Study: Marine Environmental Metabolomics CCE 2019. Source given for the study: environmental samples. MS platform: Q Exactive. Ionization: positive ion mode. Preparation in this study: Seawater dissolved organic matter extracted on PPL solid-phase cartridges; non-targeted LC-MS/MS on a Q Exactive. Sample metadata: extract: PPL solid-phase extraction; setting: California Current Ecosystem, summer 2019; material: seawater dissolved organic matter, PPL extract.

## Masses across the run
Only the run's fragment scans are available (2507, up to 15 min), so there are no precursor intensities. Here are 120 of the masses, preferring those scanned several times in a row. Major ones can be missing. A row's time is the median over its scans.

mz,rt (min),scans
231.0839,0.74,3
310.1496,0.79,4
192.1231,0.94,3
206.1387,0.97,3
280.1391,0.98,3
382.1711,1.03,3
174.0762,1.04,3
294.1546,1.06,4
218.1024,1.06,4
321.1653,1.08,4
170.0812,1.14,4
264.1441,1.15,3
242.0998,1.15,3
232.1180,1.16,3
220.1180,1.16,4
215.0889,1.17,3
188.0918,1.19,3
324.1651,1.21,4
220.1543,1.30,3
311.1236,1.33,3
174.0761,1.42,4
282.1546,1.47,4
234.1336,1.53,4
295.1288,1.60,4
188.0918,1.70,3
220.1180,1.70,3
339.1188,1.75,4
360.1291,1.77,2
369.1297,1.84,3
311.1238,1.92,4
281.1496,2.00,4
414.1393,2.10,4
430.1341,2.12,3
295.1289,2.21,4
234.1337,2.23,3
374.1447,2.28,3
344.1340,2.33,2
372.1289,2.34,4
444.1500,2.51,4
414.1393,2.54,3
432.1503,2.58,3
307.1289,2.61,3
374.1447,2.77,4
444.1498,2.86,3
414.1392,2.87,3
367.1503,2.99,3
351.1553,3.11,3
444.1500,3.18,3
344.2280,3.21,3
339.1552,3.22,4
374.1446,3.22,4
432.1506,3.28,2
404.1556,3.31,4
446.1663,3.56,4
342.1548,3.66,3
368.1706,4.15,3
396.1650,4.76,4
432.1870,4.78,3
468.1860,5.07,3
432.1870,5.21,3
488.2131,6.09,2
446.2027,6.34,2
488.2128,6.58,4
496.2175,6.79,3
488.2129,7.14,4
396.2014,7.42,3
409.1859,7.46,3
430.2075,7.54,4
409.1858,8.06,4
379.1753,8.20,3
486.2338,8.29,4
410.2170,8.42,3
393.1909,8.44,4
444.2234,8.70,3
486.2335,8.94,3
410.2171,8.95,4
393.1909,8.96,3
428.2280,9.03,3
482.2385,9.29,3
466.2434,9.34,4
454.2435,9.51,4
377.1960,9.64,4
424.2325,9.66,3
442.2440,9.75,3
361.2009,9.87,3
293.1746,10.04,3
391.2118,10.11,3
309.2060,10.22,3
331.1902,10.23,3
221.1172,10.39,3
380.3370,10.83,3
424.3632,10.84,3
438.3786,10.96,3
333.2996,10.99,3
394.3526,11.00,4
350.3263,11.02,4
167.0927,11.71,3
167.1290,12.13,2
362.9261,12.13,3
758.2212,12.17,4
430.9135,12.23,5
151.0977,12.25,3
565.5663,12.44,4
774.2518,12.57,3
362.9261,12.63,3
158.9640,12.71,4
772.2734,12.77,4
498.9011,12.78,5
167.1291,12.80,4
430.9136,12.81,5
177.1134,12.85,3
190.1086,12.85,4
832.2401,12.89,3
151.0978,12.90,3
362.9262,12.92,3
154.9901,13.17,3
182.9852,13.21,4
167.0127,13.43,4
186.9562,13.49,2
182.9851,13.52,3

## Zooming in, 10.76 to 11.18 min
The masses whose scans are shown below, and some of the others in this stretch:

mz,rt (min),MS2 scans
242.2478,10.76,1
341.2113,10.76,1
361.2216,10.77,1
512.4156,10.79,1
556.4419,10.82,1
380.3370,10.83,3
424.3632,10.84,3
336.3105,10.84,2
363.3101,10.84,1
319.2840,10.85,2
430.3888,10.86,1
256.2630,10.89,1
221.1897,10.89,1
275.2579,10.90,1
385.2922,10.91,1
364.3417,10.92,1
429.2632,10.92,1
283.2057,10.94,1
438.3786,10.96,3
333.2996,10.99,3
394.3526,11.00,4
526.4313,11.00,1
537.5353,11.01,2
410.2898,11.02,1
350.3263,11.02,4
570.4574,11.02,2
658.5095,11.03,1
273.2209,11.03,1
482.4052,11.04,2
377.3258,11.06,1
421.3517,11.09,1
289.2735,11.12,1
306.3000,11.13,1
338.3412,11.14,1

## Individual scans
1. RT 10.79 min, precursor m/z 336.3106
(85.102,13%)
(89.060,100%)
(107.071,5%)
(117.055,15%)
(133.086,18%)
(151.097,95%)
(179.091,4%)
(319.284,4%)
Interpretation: [M+NH4]+ of C18H38O4; probably Triethylene Glycol Monododecyl Ether, CCCCCCCCCCCCOCCOCCOCCO or a near isomer. Class: Organooxygen compounds.
Peaks: 85.102 = C6H13+; 107.071 = C4H11O3+; 117.055 = C5H9O3+; 151.097 = C6H15O4+; 319.284 = C18H39O4+ (NH3 lost)

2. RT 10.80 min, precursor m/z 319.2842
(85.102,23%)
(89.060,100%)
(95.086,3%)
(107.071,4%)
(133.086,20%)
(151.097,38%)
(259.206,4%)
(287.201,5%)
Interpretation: Appears at about the same time as scan 1, and together they fit one molecule, C18H38O4, as [M+NH4]+ there and [M+H]+ here. Formula C18H38O4, ion [M+H]+. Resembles Triethylene Glycol Monododecyl Ether (C(COCCO)OCCOCCCCCCCCCCCC) but not peak for peak; possibly an isomer. Chain isomers are possible.
Peaks: 85.102 = C6H13+; 107.071 = C4H11O3+; 151.097 = C6H15O4+

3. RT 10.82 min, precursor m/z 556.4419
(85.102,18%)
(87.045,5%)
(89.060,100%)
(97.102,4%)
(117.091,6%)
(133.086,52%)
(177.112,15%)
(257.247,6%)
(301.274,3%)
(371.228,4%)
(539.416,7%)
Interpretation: [M+NH4]+ of C28H58O9; a weak lead is Octaethylene glycol monododecyl ether, CCCCCCCCCCCCOCCOCCOCCOCCOCCOCCOCCOCCO or something close to it. Class: Organooxygen compounds.
Chance of each structure for C28H58O9 [M+NH4]+: 0.35 Octaethylene glycol monododecyl ether, CCCCCCCCCCCCOCCOCCOCCOCCOCCOCCOCCOCCO; 0.65 none of these
Peaks: 85.102 = C6H13+; 87.045 = C4H7O2+; 89.060 = C4H9O2+; 97.102 = C7H13+; 117.091 = C6H13O2+; 133.086 = C6H13O3+; 177.112 = C8H17O4+; 257.247 = C16H33O2+; 371.228 = C16H35O9+; 539.416 = C28H59O9+ (NH3 lost)

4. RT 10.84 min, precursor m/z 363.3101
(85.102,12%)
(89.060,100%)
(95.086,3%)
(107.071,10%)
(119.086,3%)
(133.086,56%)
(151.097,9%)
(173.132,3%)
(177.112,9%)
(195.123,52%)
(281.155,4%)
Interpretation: [M+H]+ of C20H42O5; a weak lead is 3,6,9,12-Tetraoxatetracosan-1-ol, CCCCCCCCCCCCOCCOCCOCCOCCO or something close to it.
Chance of each structure for C20H42O5 [M+H]+: 0.30 3,6,9,12-Tetraoxatetracosan-1-ol, CCCCCCCCCCCCOCCOCCOCCOCCO; 0.03 2-[2-[2-[2-(3-methylundecoxy)ethoxy]ethoxy]ethoxy]ethanol, CCCCCCCCC(C)CCOCCOCCOCCOCCO; 0.67 none of these
Peaks: 85.102 = C6H13+; 107.071 = C4H11O3+; 151.097 = C6H15O4+; 195.123 = C8H19O5+

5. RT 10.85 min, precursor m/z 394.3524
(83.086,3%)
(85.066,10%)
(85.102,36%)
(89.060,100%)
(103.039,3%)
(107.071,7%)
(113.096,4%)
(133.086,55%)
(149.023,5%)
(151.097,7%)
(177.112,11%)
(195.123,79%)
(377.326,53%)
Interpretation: Ion C21H48NO5+, likely [M+NH4]+ of C21H44O5; structure open. Class: Organooxygen compounds.
Chance of each structure for C21H44O5 [M+NH4]+: 0.13 2-[2-[2-(2-tridecoxyethoxy)ethoxy]ethoxy]ethanol, CCCCCCCCCCCCCOCCOCCOCCOCCO; 0.06 2-[2-[2-(2-tridecan-7-yloxyethoxy)ethoxy]ethoxy]ethanol, CCCCCCC(CCCCCC)OCCOCCOCCOCCO; 0.04 CCCCCCCCCCCC(C)OCCOCCOCCOCCO (in silico); 0.77 none of these
Peaks: 85.066 = C5H9O+; 85.102 = C6H13+; 107.071 = C4H11O3+; 151.097 = C6H15O4+; 195.123 = C8H19O5+; 377.326 = C21H45O5+ (NH3 lost)

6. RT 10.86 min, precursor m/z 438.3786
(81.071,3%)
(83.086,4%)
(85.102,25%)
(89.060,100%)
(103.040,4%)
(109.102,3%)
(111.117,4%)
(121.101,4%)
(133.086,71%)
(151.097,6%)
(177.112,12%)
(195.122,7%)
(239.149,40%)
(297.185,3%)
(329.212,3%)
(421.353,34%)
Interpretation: Ion C23H52NO6+, likely [M+NH4]+ of C23H48O6; structure open.
Peaks: 85.102 = C6H13+; 111.117 = C8H15+; 151.097 = C6H15O4+; 195.122 = C8H19O5+; 239.149 = C10H23O6+; 421.353 = C23H49O6+ (NH3 lost)

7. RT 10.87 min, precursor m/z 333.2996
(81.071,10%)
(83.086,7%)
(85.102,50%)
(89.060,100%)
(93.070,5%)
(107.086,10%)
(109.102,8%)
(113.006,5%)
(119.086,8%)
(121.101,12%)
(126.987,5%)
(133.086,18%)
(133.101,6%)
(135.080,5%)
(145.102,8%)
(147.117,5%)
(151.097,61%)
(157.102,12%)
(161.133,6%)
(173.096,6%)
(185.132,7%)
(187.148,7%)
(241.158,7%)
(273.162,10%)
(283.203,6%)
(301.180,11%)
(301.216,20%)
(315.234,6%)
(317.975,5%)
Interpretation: Ion C19H41O4+, likely [M+H]+ of C19H40O4; structure open.
Chance of each structure for C19H40O4 [M+H]+: 0.51 2-[2-(2-tridecoxyethoxy)ethoxy]ethanol, CCCCCCCCCCCCCOCCOCCOCCO; 0.49 none of these
Peaks: 81.071 = C6H9+; 83.086 = C6H11+; 85.102 = C6H13+; 93.070 = C7H9+; 107.086 = C8H11+; 109.102 = C8H13+; 119.086 = C9H11+; 121.101 = C9H13+; 133.101 = C10H13+; 147.117 = C11H15+; 151.097 = C6H15O4+; 161.133 = C12H17+

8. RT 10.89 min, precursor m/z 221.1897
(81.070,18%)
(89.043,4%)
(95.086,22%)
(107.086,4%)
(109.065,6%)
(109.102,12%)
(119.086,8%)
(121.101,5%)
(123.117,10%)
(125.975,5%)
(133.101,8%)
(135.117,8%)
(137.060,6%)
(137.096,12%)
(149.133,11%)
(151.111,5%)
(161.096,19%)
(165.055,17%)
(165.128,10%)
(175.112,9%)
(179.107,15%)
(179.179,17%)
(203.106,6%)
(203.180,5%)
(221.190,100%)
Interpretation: Ion formula C15H25O+; adduct and structure open.
Peaks: 81.070 = C6H9+; 95.086 = C7H11+; 107.086 = C8H11+; 109.065 = C7H9O+; 109.102 = C8H13+; 119.086 = C9H11+; 121.101 = C9H13+; 123.117 = C9H15+ (C6H10O lost); 133.101 = C10H13+ (C5H12O lost); 135.117 = C10H15+ (C5H10O lost); 137.096 = C9H13O+ (C6H12 lost); 149.133 = C11H17+ (C4H8O lost); 151.111 = C10H15O+ (C5H10 lost); 165.128 = C11H17O+ (C4H8 lost); 179.179 = C13H23+ (C2H2O lost); 203.180 = C15H23+ (H2O lost); 221.190 = precursor

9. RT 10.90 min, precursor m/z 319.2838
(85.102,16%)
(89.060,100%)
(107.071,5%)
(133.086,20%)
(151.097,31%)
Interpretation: Appears at about the same time as scan 1, and the two masses fit one molecule, C18H38O4, as [M+NH4]+ there and [M+H]+ here. Neutral formula C18H38O4 ([M+H]+); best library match Triethylene Glycol Monododecyl Ether, SMILES CCCCCCCCCCCCOCCOCCOCCO. Chain, branch and double-bond positions are not determined.
Peaks: 85.102 = C6H13+; 107.071 = C4H11O3+; 151.097 = C6H15O4+

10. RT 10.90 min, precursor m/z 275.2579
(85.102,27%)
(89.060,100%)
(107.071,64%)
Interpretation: [M+H]+ of C16H34O3; probably 2-(2-dodecoxyethoxy)ethanol, CCCCCCCCCCCCOCCOCCO or a near isomer.
Peaks: 85.102 = C6H13+; 107.071 = C4H11O3+

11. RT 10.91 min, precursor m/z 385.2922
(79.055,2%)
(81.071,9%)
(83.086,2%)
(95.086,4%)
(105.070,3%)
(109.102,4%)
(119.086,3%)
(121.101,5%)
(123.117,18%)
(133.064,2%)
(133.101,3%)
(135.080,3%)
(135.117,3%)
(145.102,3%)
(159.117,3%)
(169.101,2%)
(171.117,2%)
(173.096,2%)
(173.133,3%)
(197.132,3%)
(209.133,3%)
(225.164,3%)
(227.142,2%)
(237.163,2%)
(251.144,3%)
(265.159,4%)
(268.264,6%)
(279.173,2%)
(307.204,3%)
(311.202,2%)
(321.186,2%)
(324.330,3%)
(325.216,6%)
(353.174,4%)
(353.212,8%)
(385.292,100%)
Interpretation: Comes out with scan 4, and the two masses fit one molecule, C20H42O5, as [M+H]+ there and [M+Na]+ here. [M+Na]+ of C20H42O5; a weak lead is 3,6,9,12-Tetraoxatetracosan-1-ol, CCCCCCCCCCCCOCCOCCOCCOCCO or something close to it. Another ion of the same compound would help confirm this.
Peaks: 79.055 = C6H7+; 81.071 = C6H9+; 83.086 = C6H11+; 95.086 = C7H11+; 105.070 = C8H9+; 109.102 = C8H13+; 119.086 = C9H11+; 121.101 = C9H13+; 123.117 = C9H15+; 133.101 = C10H13+; 135.080 = C9H11O+; 135.117 = C10H15+; 145.102 = C11H13+; 159.117 = C12H15+; 173.133 = C13H17+; 385.292 = precursor

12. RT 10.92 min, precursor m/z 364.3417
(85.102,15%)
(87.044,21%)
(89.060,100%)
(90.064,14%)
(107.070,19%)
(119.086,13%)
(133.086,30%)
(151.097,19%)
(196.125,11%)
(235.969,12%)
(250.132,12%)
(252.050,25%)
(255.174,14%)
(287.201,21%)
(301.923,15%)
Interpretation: Ion C20H46NO4+, likely [M+NH4]+ of C20H42O4; structure open. A better scan would help confirm this.
Chance of each structure for C20H42O4 [M+NH4]+: 0.42 2-[2-(2-tetradecoxyethoxy)ethoxy]ethanol, CCCCCCCCCCCCCCOCCOCCOCCO; 0.58 none of these
Peaks: 85.102 = C6H13+; 87.044 = C4H7O2+; 107.070 = C4H11O3+; 119.086 = C9H11+; 151.097 = C6H15O4+

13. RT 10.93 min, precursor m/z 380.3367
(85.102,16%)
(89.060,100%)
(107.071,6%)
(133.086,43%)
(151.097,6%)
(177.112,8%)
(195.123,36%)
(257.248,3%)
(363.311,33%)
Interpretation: Appears at about the same time as scan 4, and together they fit one molecule, C20H42O5, as [M+H]+ there and [M+NH4]+ here. [M+NH4]+ of C20H42O5; probably 3,6,9,12-Tetraoxatetracosan-1-ol, CCCCCCCCCCCCOCCOCCOCCOCCO or a near isomer.
Peaks: 85.102 = C6H13+; 107.071 = C4H11O3+; 151.097 = C6H15O4+; 195.123 = C8H19O5+; 363.311 = C20H43O5+ (NH3 lost)

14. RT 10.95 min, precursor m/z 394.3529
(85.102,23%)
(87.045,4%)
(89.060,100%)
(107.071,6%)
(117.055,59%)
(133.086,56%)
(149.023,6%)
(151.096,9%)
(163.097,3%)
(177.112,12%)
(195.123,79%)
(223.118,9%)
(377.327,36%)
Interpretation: Ion C21H48NO5+, likely [M+NH4]+ of C21H44O5; structure open.
Chance of each structure for C21H44O5 [M+NH4]+: 0.39 2-[2-[2-(2-tridecoxyethoxy)ethoxy]ethoxy]ethanol, CCCCCCCCCCCCCOCCOCCOCCOCCO; 0.11 2-[2-[2-[2-(11-methyldodecoxy)ethoxy]ethoxy]ethoxy]ethanol, CC(C)CCCCCCCCCCOCCOCCOCCOCCO; 0.03 CCCCCCCCCC(C)CCOCCOCCOCCOCCO (in silico); 0.47 none of these
Peaks: 85.102 = C6H13+; 107.071 = C4H11O3+; 117.055 = C5H9O3+; 151.096 = C6H15O4+; 195.123 = C8H19O5+; 377.327 = C21H45O5+ (NH3 lost)

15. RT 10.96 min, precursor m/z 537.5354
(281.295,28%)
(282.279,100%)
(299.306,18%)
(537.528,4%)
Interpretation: [M+H]+ of C34H68N2O2; probably N-[2-(hexadecanoylamino)ethyl]hexadecanamide, CCCCCCCCCCCCCCCC(=O)NCCNC(=O)CCCCCCCCCCCCCCC or a near isomer.
Peaks: 281.295 = C18H37N2+; 282.279 = C18H36NO+; 299.306 = C18H39N2O+

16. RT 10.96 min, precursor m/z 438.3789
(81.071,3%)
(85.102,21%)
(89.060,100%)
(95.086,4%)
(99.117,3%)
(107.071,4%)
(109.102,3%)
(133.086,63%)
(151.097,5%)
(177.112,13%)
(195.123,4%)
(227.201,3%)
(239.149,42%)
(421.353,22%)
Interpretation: Ion C23H52NO6+, likely [M+NH4]+ of C23H48O6; structure open.
Peaks: 85.102 = C6H13+; 151.097 = C6H15O4+; 239.149 = C10H23O6+; 421.353 = C23H49O6+ (NH3 lost)

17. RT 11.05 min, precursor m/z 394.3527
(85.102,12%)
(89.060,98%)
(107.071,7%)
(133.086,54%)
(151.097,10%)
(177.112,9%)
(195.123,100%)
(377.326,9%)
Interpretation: Ion C21H48NO5+, likely [M+NH4]+ of C21H44O5; structure open. Class: Organooxygen compounds.
Chance of each structure for C21H44O5 [M+NH4]+: 0.13 2-[2-[2-(2-tridecoxyethoxy)ethoxy]ethoxy]ethanol, CCCCCCCCCCCCCOCCOCCOCCOCCO; 0.06 2-[2-[2-(2-tridecan-7-yloxyethoxy)ethoxy]ethoxy]ethanol, CCCCCCC(CCCCCC)OCCOCCOCCOCCO; 0.04 CCCCCCCCCCCC(C)OCCOCCOCCOCCO (in silico); 0.77 none of these
Peaks: 85.102 = C6H13+; 107.071 = C4H11O3+; 151.097 = C6H15O4+; 195.123 = C8H19O5+; 377.326 = C21H45O5+ (NH3 lost)

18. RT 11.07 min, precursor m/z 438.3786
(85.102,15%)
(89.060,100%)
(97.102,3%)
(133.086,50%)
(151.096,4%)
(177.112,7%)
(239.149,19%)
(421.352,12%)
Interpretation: Ion C23H52NO6+, likely [M+NH4]+ of C23H48O6; structure open. Class: Organooxygen compounds.
Peaks: 85.102 = C6H13+; 151.096 = C6H15O4+; 239.149 = C10H23O6+; 421.352 = C23H49O6+ (NH3 lost)

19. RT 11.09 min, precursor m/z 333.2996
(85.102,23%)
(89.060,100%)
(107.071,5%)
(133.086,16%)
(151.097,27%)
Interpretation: Ion C19H41O4+, likely [M+H]+ of C19H40O4; structure open.
Chance of each structure for C19H40O4 [M+H]+: 0.61 2-[2-(2-tridecoxyethoxy)ethoxy]ethanol, CCCCCCCCCCCCCOCCOCCOCCO; 0.04 2-[2-[2-(11-methyldodecoxy)ethoxy]ethoxy]ethanol, CC(C)CCCCCCCCCCOCCOCCOCCO; 0.35 none of these
Peaks: 85.102 = C6H13+; 107.071 = C4H11O3+; 151.097 = C6H15O4+

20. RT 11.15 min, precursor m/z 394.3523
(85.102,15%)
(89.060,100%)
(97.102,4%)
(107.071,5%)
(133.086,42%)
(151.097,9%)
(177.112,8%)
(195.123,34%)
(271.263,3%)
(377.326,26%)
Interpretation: Ion C21H48NO5+, likely [M+NH4]+ of C21H44O5; structure open.
Chance of each structure for C21H44O5 [M+NH4]+: 0.13 2-[2-[2-(2-tridecoxyethoxy)ethoxy]ethoxy]ethanol, CCCCCCCCCCCCCOCCOCCOCCOCCO; 0.06 2-[2-[2-(2-tridecan-7-yloxyethoxy)ethoxy]ethoxy]ethanol, CCCCCCC(CCCCCC)OCCOCCOCCOCCO; 0.04 CCCCCCCCCCCC(C)OCCOCCOCCOCCO (in silico); 0.77 none of these
Peaks: 85.102 = C6H13+; 97.102 = C7H13+; 107.071 = C4H11O3+; 151.097 = C6H15O4+; 195.123 = C8H19O5+; 377.326 = C21H45O5+ (NH3 lost)

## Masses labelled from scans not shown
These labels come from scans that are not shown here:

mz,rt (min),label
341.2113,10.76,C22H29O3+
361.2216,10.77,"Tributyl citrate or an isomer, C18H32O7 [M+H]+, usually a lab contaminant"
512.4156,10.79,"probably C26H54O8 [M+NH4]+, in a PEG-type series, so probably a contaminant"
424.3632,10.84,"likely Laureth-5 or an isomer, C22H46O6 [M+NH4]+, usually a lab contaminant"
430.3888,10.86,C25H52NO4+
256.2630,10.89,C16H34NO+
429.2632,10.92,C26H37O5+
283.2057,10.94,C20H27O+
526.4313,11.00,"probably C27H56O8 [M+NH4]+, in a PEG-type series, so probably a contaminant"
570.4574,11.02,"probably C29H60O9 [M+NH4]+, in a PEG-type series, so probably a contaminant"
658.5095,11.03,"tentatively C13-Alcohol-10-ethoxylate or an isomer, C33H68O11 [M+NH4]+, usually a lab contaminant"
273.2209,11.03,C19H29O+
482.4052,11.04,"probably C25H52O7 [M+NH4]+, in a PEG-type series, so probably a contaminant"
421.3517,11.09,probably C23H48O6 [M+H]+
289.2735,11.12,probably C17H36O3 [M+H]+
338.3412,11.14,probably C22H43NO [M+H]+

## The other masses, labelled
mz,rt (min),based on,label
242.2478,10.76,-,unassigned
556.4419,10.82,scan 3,"tentatively Octaethylene glycol monododecyl ether or an isomer, C28H58O9 [M+NH4]+, usually a lab contaminant"
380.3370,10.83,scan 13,"likely 3,6,9,12-Tetraoxatetracosan-1-ol or an isomer, C20H42O5 [M+NH4]+, usually a lab contaminant"
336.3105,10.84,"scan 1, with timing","probably [M+NH4]+ of the molecule that gives 319.2840 (putatively Triethylene Glycol Monododecyl Ether or an isomer), usually a lab contaminant"
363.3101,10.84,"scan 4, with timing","probably [M+H]+ of the molecule that gives 380.3370 (likely 3,6,9,12-Tetraoxatetracosan-1-ol or an isomer), usually a lab contaminant"
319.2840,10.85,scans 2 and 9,"putatively Triethylene Glycol Monododecyl Ether or an isomer, C18H38O4 [M+H]+, usually a lab contaminant"
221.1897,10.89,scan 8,C15H25O+
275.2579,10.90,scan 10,"likely 2-(2-dodecoxyethoxy)ethanol or an isomer, C16H34O3 [M+H]+, usually a lab contaminant"
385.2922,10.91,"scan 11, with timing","probably [M+Na]+ of the molecule that gives 380.3370 (likely 3,6,9,12-Tetraoxatetracosan-1-ol or an isomer), usually a lab contaminant"
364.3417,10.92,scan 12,probably C20H42O4 [M+NH4]+
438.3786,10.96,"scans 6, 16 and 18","probably C23H48O6 [M+NH4]+, in a PEG-type series, so probably a contaminant"
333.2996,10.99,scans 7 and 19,probably C19H40O4 [M+H]+
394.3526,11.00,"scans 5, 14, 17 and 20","probably C21H44O5 [M+NH4]+, in a PEG-type series, so probably a contaminant"
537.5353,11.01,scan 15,"likely N-[2-(hexadecanoylamino)ethyl]hexadecanamide or an isomer, C34H68N2O2 [M+H]+, usually a lab contaminant"
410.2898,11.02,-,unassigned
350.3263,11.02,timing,probably [M+NH4]+ of the molecule that gives 333.2996 (C19H40O4)
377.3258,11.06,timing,"probably [M+H]+ of the molecule that gives 394.3526 (C21H44O5), in a PEG-type series, so probably a contaminant"
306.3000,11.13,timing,probably [M+NH4]+ of the molecule that gives 289.2735 (C17H36O3)

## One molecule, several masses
- At 10.83 min, 3 masses probably come from one molecule, likely 3,6,9,12-Tetraoxatetracosan-1-ol or an isomer (C20H42O5), usually a lab contaminant: 380.3370 [M+NH4]+, 363.3101 [M+H]+ and 385.2922 [M+Na]+.
- At 10.85 min, 2 masses probably come from one molecule, putatively Triethylene Glycol Monododecyl Ether or an isomer (C18H38O4), usually a lab contaminant: 319.2840 [M+H]+ and 336.3105 [M+NH4]+.
- At 10.99 min, 2 masses probably come from one molecule, C19H40O4: 333.2996 [M+H]+ and 350.3263 [M+NH4]+.
- At 11.00 min, 2 masses probably come from one molecule, C21H44O5, in a PEG-type series, so probably a contaminant: 394.3526 [M+NH4]+ and 377.3258 [M+H]+.
- At 11.12 min, 2 masses probably come from one molecule, C17H36O3: 289.2735 [M+H]+ and 306.3000 [M+NH4]+.